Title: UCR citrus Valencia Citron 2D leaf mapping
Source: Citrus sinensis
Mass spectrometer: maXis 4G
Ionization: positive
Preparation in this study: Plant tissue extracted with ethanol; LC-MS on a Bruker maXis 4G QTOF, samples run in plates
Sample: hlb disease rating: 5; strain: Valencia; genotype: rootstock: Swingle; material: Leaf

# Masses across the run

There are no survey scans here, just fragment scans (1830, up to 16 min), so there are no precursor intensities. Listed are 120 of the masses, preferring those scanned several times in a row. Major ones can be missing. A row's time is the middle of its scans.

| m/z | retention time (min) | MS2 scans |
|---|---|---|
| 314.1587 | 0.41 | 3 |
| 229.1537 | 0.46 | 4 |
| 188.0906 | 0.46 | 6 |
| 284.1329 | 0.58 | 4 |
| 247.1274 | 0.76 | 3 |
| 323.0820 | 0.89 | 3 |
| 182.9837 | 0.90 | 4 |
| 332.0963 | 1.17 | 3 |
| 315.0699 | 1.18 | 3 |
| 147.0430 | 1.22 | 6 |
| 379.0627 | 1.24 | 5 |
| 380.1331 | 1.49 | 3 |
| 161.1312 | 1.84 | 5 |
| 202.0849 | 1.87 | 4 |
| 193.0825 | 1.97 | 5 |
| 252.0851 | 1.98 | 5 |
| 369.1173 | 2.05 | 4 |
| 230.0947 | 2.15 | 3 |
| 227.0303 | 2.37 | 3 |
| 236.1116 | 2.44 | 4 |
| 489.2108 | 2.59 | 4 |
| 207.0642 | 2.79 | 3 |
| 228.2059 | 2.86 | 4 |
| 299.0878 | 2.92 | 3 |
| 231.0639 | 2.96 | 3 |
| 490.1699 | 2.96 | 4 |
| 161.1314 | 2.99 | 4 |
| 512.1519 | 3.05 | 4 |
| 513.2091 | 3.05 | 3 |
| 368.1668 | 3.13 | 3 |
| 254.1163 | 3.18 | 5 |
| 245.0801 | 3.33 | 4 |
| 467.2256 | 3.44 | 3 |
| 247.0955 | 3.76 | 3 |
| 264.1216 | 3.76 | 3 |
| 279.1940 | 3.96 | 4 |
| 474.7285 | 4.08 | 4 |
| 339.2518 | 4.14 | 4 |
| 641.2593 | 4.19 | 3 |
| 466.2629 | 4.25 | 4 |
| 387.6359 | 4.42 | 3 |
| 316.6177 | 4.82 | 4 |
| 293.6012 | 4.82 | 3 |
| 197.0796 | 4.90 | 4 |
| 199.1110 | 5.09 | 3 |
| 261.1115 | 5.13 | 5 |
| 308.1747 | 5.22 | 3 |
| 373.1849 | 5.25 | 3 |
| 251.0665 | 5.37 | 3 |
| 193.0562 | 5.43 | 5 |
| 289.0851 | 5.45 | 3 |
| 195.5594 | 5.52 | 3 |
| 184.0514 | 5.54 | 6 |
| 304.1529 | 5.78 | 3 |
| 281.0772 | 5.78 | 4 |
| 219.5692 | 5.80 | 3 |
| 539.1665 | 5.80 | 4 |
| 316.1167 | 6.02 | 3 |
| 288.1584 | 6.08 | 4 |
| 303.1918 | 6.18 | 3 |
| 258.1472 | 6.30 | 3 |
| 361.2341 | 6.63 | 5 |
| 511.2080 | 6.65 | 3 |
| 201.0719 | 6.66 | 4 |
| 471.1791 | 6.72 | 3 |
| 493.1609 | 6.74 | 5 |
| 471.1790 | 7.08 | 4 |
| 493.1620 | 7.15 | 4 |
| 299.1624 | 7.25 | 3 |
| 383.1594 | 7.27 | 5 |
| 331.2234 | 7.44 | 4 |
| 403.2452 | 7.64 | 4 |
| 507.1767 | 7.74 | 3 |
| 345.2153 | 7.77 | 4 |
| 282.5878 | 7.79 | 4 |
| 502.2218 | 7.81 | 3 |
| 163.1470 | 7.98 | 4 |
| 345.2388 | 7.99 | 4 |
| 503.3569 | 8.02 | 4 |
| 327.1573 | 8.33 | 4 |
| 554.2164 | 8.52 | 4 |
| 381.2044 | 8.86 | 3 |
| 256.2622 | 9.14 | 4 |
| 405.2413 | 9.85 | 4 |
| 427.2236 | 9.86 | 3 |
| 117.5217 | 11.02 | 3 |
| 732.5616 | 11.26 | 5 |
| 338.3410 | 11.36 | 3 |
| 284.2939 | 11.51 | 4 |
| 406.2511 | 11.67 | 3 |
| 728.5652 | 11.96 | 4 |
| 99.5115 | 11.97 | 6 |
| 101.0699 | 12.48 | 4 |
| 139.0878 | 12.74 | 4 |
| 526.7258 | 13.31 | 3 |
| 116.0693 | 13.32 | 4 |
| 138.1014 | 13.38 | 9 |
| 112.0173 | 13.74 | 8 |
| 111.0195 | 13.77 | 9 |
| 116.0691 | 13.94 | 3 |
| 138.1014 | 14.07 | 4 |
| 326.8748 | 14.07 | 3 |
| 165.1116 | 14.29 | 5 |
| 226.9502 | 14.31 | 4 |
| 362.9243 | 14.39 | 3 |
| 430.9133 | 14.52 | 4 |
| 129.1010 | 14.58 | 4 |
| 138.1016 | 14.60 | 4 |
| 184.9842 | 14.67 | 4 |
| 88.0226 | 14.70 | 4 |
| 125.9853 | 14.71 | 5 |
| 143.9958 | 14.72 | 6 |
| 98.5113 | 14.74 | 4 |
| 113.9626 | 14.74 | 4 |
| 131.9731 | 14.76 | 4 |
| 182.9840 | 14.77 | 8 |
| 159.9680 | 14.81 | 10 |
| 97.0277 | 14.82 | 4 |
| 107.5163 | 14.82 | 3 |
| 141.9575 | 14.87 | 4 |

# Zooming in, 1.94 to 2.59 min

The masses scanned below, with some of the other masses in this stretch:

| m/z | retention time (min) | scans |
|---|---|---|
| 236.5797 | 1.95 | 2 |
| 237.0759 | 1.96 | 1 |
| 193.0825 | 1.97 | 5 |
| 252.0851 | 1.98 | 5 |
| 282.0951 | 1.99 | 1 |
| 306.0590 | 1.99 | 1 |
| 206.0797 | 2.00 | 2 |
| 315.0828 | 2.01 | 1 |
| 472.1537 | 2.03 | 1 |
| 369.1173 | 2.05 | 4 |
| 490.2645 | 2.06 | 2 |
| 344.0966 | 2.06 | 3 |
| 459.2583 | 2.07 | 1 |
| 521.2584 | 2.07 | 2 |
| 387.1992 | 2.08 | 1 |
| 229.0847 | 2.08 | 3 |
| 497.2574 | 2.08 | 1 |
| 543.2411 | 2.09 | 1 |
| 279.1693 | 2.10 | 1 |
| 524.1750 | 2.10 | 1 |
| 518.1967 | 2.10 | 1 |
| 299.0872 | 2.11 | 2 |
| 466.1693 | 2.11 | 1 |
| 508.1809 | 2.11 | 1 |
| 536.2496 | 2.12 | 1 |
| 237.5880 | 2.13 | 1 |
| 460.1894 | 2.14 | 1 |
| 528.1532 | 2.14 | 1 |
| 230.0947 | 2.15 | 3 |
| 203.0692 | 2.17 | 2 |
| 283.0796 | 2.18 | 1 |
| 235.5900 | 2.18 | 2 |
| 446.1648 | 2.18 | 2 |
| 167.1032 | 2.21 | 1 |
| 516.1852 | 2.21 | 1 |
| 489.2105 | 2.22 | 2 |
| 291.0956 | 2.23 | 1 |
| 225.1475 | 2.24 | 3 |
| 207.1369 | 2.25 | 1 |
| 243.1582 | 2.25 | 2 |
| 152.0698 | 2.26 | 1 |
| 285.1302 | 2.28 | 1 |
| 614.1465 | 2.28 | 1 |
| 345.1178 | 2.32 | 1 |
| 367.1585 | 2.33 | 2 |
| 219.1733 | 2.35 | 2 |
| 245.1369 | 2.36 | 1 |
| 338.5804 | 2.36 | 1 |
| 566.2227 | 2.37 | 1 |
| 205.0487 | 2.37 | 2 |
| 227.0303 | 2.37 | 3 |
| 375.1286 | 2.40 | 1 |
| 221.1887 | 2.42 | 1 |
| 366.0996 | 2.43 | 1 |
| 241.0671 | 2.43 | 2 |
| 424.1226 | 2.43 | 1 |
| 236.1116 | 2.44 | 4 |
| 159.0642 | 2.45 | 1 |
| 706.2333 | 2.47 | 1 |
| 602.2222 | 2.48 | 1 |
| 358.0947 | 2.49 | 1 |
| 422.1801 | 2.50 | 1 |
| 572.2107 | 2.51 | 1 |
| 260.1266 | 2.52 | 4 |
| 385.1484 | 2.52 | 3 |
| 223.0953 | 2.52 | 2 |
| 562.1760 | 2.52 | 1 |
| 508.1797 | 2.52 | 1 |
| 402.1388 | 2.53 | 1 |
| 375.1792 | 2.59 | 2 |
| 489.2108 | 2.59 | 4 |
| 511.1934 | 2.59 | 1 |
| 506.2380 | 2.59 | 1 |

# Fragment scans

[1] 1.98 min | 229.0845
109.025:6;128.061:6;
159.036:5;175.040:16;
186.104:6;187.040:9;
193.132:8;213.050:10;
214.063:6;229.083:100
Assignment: Tentative composition C14H13O3+.

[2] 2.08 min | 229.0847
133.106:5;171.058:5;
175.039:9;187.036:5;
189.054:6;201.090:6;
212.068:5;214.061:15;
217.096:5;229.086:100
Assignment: The ion is C14H13O3+.

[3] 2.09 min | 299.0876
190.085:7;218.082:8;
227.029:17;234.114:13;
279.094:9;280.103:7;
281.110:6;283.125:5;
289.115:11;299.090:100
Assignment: Tentative composition C15H16NaO5+.

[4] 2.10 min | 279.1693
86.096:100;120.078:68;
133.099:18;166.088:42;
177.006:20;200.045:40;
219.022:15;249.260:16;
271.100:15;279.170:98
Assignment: Likely formula C15H22N2O3 ([M+H]+, ion C15H23N2O3+).

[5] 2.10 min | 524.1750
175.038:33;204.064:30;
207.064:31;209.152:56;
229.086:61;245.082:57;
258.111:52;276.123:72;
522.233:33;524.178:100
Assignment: Unknown.

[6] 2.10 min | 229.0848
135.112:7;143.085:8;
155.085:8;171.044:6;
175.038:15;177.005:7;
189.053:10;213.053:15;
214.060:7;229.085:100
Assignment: Formula only (level 4): ion C14H13O3+; adduct uncertain.
Peaks: 143.085 C11H11+ (C3H2O3 lost); 155.085 C12H11+ (C2H2O3 lost); 171.044 C11H7O2+ (C3H6O lost); 175.038 C10H7O3+ (C4H6 lost); 189.053 C11H9O3+ (C3H4 lost); 213.053 C13H9O3+ (CH4 lost); 229.085 C14H13O3+ precursor

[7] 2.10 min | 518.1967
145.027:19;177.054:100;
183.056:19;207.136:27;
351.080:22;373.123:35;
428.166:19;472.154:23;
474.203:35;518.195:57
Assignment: Losses from the precursor: CO2 to 474.203, C2H6O to 472.154.

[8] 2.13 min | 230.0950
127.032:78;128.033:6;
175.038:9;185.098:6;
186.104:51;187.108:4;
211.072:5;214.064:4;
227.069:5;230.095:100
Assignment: The ion is C9H16N3O2S+. Likely class: Carboxylic acids and derivatives.
Peaks: 127.032 C5H7N2S+; 186.104 C8H16N3S+ (CO2 lost); 214.064 C8H12N3O2S+ (CH4 lost); 230.095 C9H16N3O2S+ precursor

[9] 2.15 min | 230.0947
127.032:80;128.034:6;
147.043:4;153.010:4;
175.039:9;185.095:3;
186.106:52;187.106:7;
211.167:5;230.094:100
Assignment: The ion is C9H16N3O2S+. Likely class: Carboxylic acids and derivatives.
Peaks: 127.032 C5H7N2S+; 153.010 C6H5N2OS+; 186.106 C8H16N3S+ (CO2 lost); 230.094 C9H16N3O2S+ precursor

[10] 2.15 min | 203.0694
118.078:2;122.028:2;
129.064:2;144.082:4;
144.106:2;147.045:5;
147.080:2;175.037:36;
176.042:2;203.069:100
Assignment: The ion is C12H11O3+. Possibly formed in the source.
Peaks: 147.080 C10H11O+ (C2O2 lost); 175.037 C10H7O3+ (C2H4 lost); 203.069 C12H11O3+ precursor

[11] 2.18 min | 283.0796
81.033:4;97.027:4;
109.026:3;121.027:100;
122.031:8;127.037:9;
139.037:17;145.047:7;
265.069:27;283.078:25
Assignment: The ion is C13H15O7+.
Peaks: 81.033 C5H5O+; 121.027 C7H5O2+; 127.037 C6H7O3+; 139.037 C7H7O3+; 145.047 C6H9O4+; 265.069 C13H13O6+ (H2O lost); 283.078 C13H15O7+ precursor

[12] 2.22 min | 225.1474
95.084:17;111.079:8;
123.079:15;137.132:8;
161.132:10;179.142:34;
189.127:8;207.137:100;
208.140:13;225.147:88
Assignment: The ion is C13H21O3+.
Peaks: 95.084 C7H11+; 111.079 C7H11O+; 123.079 C8H11O+; 137.132 C10H17+ (C3H4O3 lost); 161.132 C12H17+ (CH2O2 + H2O lost); 179.142 C12H19O+ (CH2O2 lost); 189.127 C13H17O+ (2 H2O lost); 207.137 C13H19O2+ (H2O lost); 225.147 C13H21O3+ precursor

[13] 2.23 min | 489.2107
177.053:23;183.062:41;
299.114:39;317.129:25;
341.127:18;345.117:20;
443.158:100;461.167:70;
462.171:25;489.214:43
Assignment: Tentative composition C26H33O9+. This scan alone may not settle the call. Some main peaks are unassigned, so the spectrum may be mixed.

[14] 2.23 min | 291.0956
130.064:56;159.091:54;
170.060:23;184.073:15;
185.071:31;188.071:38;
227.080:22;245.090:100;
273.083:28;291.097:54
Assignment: [M+H]+ of C14H14N2O5; best candidate, uncertain: Malonyltryptophan, O=C(O)CC(=O)NC(Cc1c[nH]c2ccccc12)C(=O)O. Likely class: Carboxylic acids and derivatives.
Peaks: 130.064 C9H8N+; 159.091 C10H11N2+; 185.071 C11H9N2O+; 188.071 C11H10NO2+; 227.080 C13H11N2O2+ (CH2O2 + H2O lost); 245.090 C13H13N2O3+ (CH2O2 lost); 273.083 C14H13N2O4+ (H2O lost); 291.097 C14H15N2O5+ precursor
Candidates for C14H14N2O5 [M+H]+, with the chance of each: Malonyltryptophan, O=C(O)CC(=O)NC(Cc1c[nH]c2ccccc12)C(=O)O, p=0.65; something else, p=0.35

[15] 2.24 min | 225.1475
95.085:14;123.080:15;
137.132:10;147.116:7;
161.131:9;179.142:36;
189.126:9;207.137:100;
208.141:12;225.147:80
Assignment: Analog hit: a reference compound | CC(C(=O)O)=C1CCC2(C)CCC(O)C(C)C2C1=O | [M+H]+ | delta -42.0106 | -C2H2O. (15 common, 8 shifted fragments) So [M+H]+ of C13H20O3. The scaffold is a hypothesis.
Peaks: 95.085 C7H11+; 123.080 C8H11O+; 147.116 C11H15+ (C2H6O3 lost); 161.131 C12H17+ (CH2O2 + H2O lost); 179.142 C12H19O+ (CH2O2 lost); 189.126 C13H17O+ (2 H2O lost); 207.137 C13H19O2+ (H2O lost); 225.147 C13H21O3+ precursor

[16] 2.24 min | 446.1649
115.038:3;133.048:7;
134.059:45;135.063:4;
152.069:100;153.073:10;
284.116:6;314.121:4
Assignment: Likely formula C19H27NO11 ([M+H]+, ion C19H28NO11+).
Peaks: 133.048 C5H9O4+; 134.059 C8H8NO+; 152.069 C8H10NO2+
Candidates for C19H27NO11 [M+H]+, with the chance of each: Lucuminamide, NC(=O)C(OC1OC(COC2OCC(O)C(O)C2O)C(O)C(O)C1O)c1ccccc1, p=0.07; CNc1ccccc1C(=O)OC1OC(COC2OCC(O)C(O)C2O)C(O)C(O)C1O (in silico), p=0.05; CNc1ccccc1C(=O)OC1OC(COC2OCC(O)(CO)C2O)C(O)C(O)C1O (in silico), p=0.03; something else, p=0.85

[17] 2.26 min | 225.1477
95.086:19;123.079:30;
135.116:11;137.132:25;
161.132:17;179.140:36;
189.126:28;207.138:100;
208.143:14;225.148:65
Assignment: Likely formula C13H20O3 ([M+H]+, ion C13H21O3+).
Peaks: 95.086 C7H11+; 123.079 C8H11O+; 135.116 C10H15+ (C3H6O3 lost); 137.132 C10H17+ (C3H4O3 lost); 161.132 C12H17+ (CH2O2 + H2O lost); 189.126 C13H17O+ (2 H2O lost); 207.138 C13H19O2+ (H2O lost); 225.148 C13H21O3+ precursor

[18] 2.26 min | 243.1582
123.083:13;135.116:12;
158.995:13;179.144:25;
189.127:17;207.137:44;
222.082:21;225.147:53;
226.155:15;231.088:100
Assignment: Likely formula C13H22O4 ([M+H]+, ion C13H23O4+). Some main peaks are unassigned, so the spectrum may be mixed.

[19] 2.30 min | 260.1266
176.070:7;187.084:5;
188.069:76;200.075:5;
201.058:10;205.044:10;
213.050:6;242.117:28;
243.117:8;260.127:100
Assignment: Likely formula C15H17NO3 ([M+H]+, ion C15H18NO3+).
Peaks: 176.070 C10H10NO2+ (C5H8O lost); 188.069 C11H10NO2+ (C4H8O lost); 242.117 C15H16NO2+ (H2O lost); 260.127 C15H18NO3+ precursor

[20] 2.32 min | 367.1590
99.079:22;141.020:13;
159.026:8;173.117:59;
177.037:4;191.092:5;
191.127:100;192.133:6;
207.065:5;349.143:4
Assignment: Candidate ion formulas, none certain: C16H23N4O6+, score 0.08. Losses from the precursor: C6H8O6 to 191.127.

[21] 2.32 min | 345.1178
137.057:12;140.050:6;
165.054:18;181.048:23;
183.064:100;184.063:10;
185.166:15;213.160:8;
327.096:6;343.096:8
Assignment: Likely formula C15H20O9 ([M+H]+, ion C15H21O9+). This scan alone may not settle the call.
Peaks: 165.054 C9H9O3+; 181.048 C9H9O4+; 183.064 C9H11O4+

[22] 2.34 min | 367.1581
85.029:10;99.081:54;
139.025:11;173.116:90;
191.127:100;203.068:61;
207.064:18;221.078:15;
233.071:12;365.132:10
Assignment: Tentative composition C15H27O10+.
Peaks: 85.029 C4H5O2+; 99.081 C6H11O+; 173.116 C9H17O3+; 191.127 C9H19O4+; 203.068 C12H11O3+; 221.078 C12H13O4+

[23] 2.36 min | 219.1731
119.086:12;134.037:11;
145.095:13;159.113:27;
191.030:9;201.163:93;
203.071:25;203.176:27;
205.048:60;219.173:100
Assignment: The ion is C15H23O+.

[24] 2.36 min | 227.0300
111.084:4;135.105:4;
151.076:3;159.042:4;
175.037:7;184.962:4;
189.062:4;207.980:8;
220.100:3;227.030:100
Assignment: Tentative composition C11H8NaO4+. This ion alone may not settle the call.

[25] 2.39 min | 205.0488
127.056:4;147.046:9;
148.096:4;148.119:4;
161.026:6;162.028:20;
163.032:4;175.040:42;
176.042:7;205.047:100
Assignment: Tentative composition C11H9O4+.

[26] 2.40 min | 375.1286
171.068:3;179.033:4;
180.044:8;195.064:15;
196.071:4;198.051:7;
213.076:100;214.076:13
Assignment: Candidate ion formulas, none certain: C15H24N2O7P+, score 0.15. Losses from the precursor: C6H10O5 to 213.076, C6H12O6 to 195.064.

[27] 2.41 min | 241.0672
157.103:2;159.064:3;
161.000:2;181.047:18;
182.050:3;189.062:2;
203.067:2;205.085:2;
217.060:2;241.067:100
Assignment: [M+Na]+ of C9H14O6; best candidate, uncertain: triacetin, CC(=O)OCC(COC(C)=O)OC(C)=O.
Peaks: 159.064 C7H11O4+ (C2H3NaO2 lost); 181.047 C9H9O4+; 241.067 C9H14NaO6+ precursor
Candidates for C9H14O6 [M+Na]+, with the chance of each: triacetin, CC(=O)OCC(COC(C)=O)OC(C)=O, p=0.57; dimethyl 3-acetyloxypentanedioate, COC(=O)CC(CC(=O)OC)OC(C)=O, p=0.05; something else, p=0.38

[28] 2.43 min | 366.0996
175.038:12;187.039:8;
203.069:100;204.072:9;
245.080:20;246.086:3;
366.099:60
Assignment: The ion is C17H20NO6S+. Likely class: Coumarins and derivatives.
Peaks: 175.038 C10H7O3+; 187.039 C11H7O3+; 203.069 C12H11O3+; 366.099 C17H20NO6S+ precursor

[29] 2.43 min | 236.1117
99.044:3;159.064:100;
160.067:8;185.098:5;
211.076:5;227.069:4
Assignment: Appears at about the same time as scan 27, and the two masses fit one molecule, C9H14O6, as [M+Na]+ there and [M+NH4]+ here. Likely triacetin, CC(=O)OCC(COC(C)=O)OC(C)=O (C9H14O6, [M+NH4]+). This scan alone may not settle the call.
Peaks: 159.064 C7H11O4+ (C2H7NO2 lost)
Candidates for C9H14O6 [M+NH4]+, with the chance of each: triacetin, CC(=O)OCC(COC(C)=O)OC(C)=O, p=0.76; something else, p=0.24

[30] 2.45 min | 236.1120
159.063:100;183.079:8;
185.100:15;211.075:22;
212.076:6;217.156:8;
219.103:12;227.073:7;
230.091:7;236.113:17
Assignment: Appears at about the same time as scan 27, and together they fit one molecule, C9H14O6, as [M+Na]+ there and [M+NH4]+ here. Likely triacetin, CC(=O)OCC(COC(C)=O)OC(C)=O (C9H14O6, [M+NH4]+). This scan alone may not settle the call.
Peaks: 159.063 C7H11O4+ (C2H7NO2 lost); 236.113 C9H18NO6+ precursor
Candidates for C9H14O6 [M+NH4]+, with the chance of each: triacetin, CC(=O)OCC(COC(C)=O)OC(C)=O, p=0.83; something else, p=0.17

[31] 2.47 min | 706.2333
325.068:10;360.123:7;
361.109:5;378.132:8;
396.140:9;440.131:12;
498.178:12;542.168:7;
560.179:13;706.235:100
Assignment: Losses from the precursor: C6H10O4 to 560.179.

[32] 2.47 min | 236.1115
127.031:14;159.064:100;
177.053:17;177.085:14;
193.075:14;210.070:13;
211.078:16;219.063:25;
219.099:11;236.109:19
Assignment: Appears at about the same time as scan 27, and the two masses fit one molecule, C9H14O6, as [M+Na]+ there and [M+NH4]+ here. The ion is then C9H18NO6+.

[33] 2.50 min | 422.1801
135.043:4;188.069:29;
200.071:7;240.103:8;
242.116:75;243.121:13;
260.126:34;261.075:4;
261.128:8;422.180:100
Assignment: Likely formula C21H27NO8 ([M+H]+, ion C21H28NO8+). Likely class: Quinolines and derivatives.
Peaks: 135.043 C8H7O2+; 188.069 C11H10NO2+; 242.116 C15H16NO2+; 260.126 C15H18NO3+; 261.075 C14H13O5+; 422.180 C21H28NO8+ precursor

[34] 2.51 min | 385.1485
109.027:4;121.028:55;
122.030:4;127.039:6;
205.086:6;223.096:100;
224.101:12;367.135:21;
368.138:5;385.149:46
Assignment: The ion is C18H25O9+.
Peaks: 109.027 C6H5O2+; 121.028 C7H5O2+; 127.039 C6H7O3+; 205.086 C12H13O3+; 223.096 C12H15O4+; 367.135 C18H23O8+ (H2O lost); 385.149 C18H25O9+ precursor

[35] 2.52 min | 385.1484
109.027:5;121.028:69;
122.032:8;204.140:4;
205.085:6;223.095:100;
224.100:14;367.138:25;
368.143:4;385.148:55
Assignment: The ion is C18H25O9+.
Peaks: 109.027 C6H5O2+; 121.028 C7H5O2+; 205.085 C12H13O3+; 223.095 C12H15O4+; 367.138 C18H23O8+ (H2O lost); 385.148 C18H25O9+ precursor

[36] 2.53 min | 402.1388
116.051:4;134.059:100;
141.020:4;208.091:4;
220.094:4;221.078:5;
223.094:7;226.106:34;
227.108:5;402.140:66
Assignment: Tentative composition C17H24NO10+.
Peaks: 134.059 C8H8NO+; 221.078 C12H13O4+; 223.094 C12H15O4+; 226.106 C11H16NO4+; 402.140 C17H24NO10+ precursor

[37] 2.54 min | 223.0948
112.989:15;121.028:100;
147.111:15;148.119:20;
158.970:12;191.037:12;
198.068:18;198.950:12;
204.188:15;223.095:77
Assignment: Tentative composition C12H15O4+.

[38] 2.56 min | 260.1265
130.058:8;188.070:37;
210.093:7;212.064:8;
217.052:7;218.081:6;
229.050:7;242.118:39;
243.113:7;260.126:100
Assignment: Likely formula C15H17NO3 ([M+H]+, ion C15H18NO3+).
Peaks: 188.070 C11H10NO2+ (C4H8O lost); 218.081 C12H12NO3+ (C3H6 lost); 242.118 C15H16NO2+ (H2O lost); 260.126 C15H18NO3+ precursor
Candidates for C15H17NO3 [M+H]+, with the chance of each: Platydesmine, COc1c2c(nc3ccccc13)OC(C(C)(C)O)C2, p=0.18; Ribalinine, Cn1c2c(c(=O)c3ccccc31)CC(O)C(C)(C)O2, p=0.06; Cn1c2c(c(=O)c3ccccc31)CC(C(C)(C)O)O2, p=0.03; something else, p=0.73

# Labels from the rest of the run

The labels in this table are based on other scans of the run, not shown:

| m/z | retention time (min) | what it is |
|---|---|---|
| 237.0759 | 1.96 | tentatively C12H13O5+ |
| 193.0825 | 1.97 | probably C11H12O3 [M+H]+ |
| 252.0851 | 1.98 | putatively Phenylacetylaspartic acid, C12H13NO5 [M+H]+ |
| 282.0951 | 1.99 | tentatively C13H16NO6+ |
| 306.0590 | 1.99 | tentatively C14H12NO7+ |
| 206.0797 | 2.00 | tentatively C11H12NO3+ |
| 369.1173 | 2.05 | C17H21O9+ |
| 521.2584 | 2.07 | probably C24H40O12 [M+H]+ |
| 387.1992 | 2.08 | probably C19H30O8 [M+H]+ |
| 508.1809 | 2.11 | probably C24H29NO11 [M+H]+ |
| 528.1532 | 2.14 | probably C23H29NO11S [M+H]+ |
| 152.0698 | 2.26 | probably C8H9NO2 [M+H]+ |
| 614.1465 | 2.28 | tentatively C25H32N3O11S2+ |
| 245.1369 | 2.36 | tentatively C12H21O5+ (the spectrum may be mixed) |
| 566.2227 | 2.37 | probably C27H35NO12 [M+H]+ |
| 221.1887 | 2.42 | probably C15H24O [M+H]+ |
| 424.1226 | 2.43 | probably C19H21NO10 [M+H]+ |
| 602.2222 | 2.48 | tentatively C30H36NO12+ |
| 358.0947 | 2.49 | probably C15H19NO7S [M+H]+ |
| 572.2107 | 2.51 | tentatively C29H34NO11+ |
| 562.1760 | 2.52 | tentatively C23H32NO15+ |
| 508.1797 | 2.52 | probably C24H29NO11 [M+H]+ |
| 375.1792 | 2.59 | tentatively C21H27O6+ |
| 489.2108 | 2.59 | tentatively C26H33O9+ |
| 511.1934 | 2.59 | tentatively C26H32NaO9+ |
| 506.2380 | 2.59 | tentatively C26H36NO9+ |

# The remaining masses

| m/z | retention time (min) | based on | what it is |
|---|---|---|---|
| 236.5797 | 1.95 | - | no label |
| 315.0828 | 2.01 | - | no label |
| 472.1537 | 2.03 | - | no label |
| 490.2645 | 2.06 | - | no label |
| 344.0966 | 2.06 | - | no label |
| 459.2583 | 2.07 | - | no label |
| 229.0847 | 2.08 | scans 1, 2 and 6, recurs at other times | tentatively C14H13O3+ (perhaps background, or a peak's tail) |
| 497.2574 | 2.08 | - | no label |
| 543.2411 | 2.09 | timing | probably [M+Na]+ of the molecule that gives 521.2584 (C24H40O12) |
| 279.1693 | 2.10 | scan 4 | probably C15H22N2O3 [M+H]+ |
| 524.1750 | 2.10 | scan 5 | no label |
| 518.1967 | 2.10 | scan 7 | no label |
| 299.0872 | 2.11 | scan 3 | tentatively C15H16NaO5+ |
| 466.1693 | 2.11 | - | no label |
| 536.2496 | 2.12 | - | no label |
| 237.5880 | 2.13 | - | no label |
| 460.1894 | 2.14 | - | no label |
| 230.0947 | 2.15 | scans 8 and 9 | C9H16N3O2S+ |
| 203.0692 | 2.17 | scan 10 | C12H11O3+ |
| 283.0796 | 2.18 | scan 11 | C13H15O7+ |
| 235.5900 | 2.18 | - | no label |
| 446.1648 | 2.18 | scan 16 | probably C19H27NO11 [M+H]+ |
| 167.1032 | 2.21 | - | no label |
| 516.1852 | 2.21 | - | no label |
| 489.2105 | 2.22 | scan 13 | tentatively C26H33O9+ (the spectrum may be mixed) |
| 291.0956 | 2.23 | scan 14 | tentatively Malonyltryptophan, C14H14N2O5 [M+H]+ |
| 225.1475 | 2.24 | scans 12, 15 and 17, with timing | probably [M+H-H2O]+ of the molecule that gives 243.1582 (C13H22O4) |
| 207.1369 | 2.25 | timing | probably [M+H-2H2O]+ of the molecule that gives 243.1582 (C13H22O4) |
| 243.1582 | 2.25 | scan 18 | probably C13H22O4 [M+H]+ (the spectrum may be mixed) |
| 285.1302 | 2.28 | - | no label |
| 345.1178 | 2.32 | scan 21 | probably C15H20O9 [M+H]+ |
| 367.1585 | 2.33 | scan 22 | tentatively C15H27O10+ |
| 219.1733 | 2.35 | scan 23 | probably C15H23O+ |
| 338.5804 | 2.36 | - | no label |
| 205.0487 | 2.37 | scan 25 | tentatively C11H9O4+ |
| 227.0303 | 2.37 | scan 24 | tentatively C11H8NaO4+ |
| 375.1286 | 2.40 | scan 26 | no label |
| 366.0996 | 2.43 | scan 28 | C17H20NO6S+ |
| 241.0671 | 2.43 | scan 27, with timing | probably [M+Na]+ of the molecule that gives 236.1116 (likely triacetin) |
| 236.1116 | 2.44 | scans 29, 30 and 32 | likely triacetin, C9H14O6 [M+NH4]+ |
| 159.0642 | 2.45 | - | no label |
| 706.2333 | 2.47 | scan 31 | no label |
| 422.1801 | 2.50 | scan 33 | probably C21H27NO8 [M+H]+ |
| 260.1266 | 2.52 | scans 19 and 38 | probably C15H17NO3 [M+H]+ |
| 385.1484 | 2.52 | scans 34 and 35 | C18H25O9+ |
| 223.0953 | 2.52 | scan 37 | tentatively C12H15O4+ |
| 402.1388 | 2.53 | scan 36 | tentatively C17H24NO10+ |

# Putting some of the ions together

- At 2.07 min, 2 masses probably come from one molecule, C24H40O12: 521.2584 [M+H]+ and 543.2411 [M+Na]+.
- At 2.25 min, 3 masses probably come from one molecule, C13H22O4: 243.1582 [M+H]+, 225.1475 [M+H-H2O]+ and 207.1369 [M+H-2H2O]+.
- At 2.44 min, 2 masses probably come from one molecule, likely triacetin (C9H14O6): 236.1116 [M+NH4]+ and 241.0671 [M+Na]+.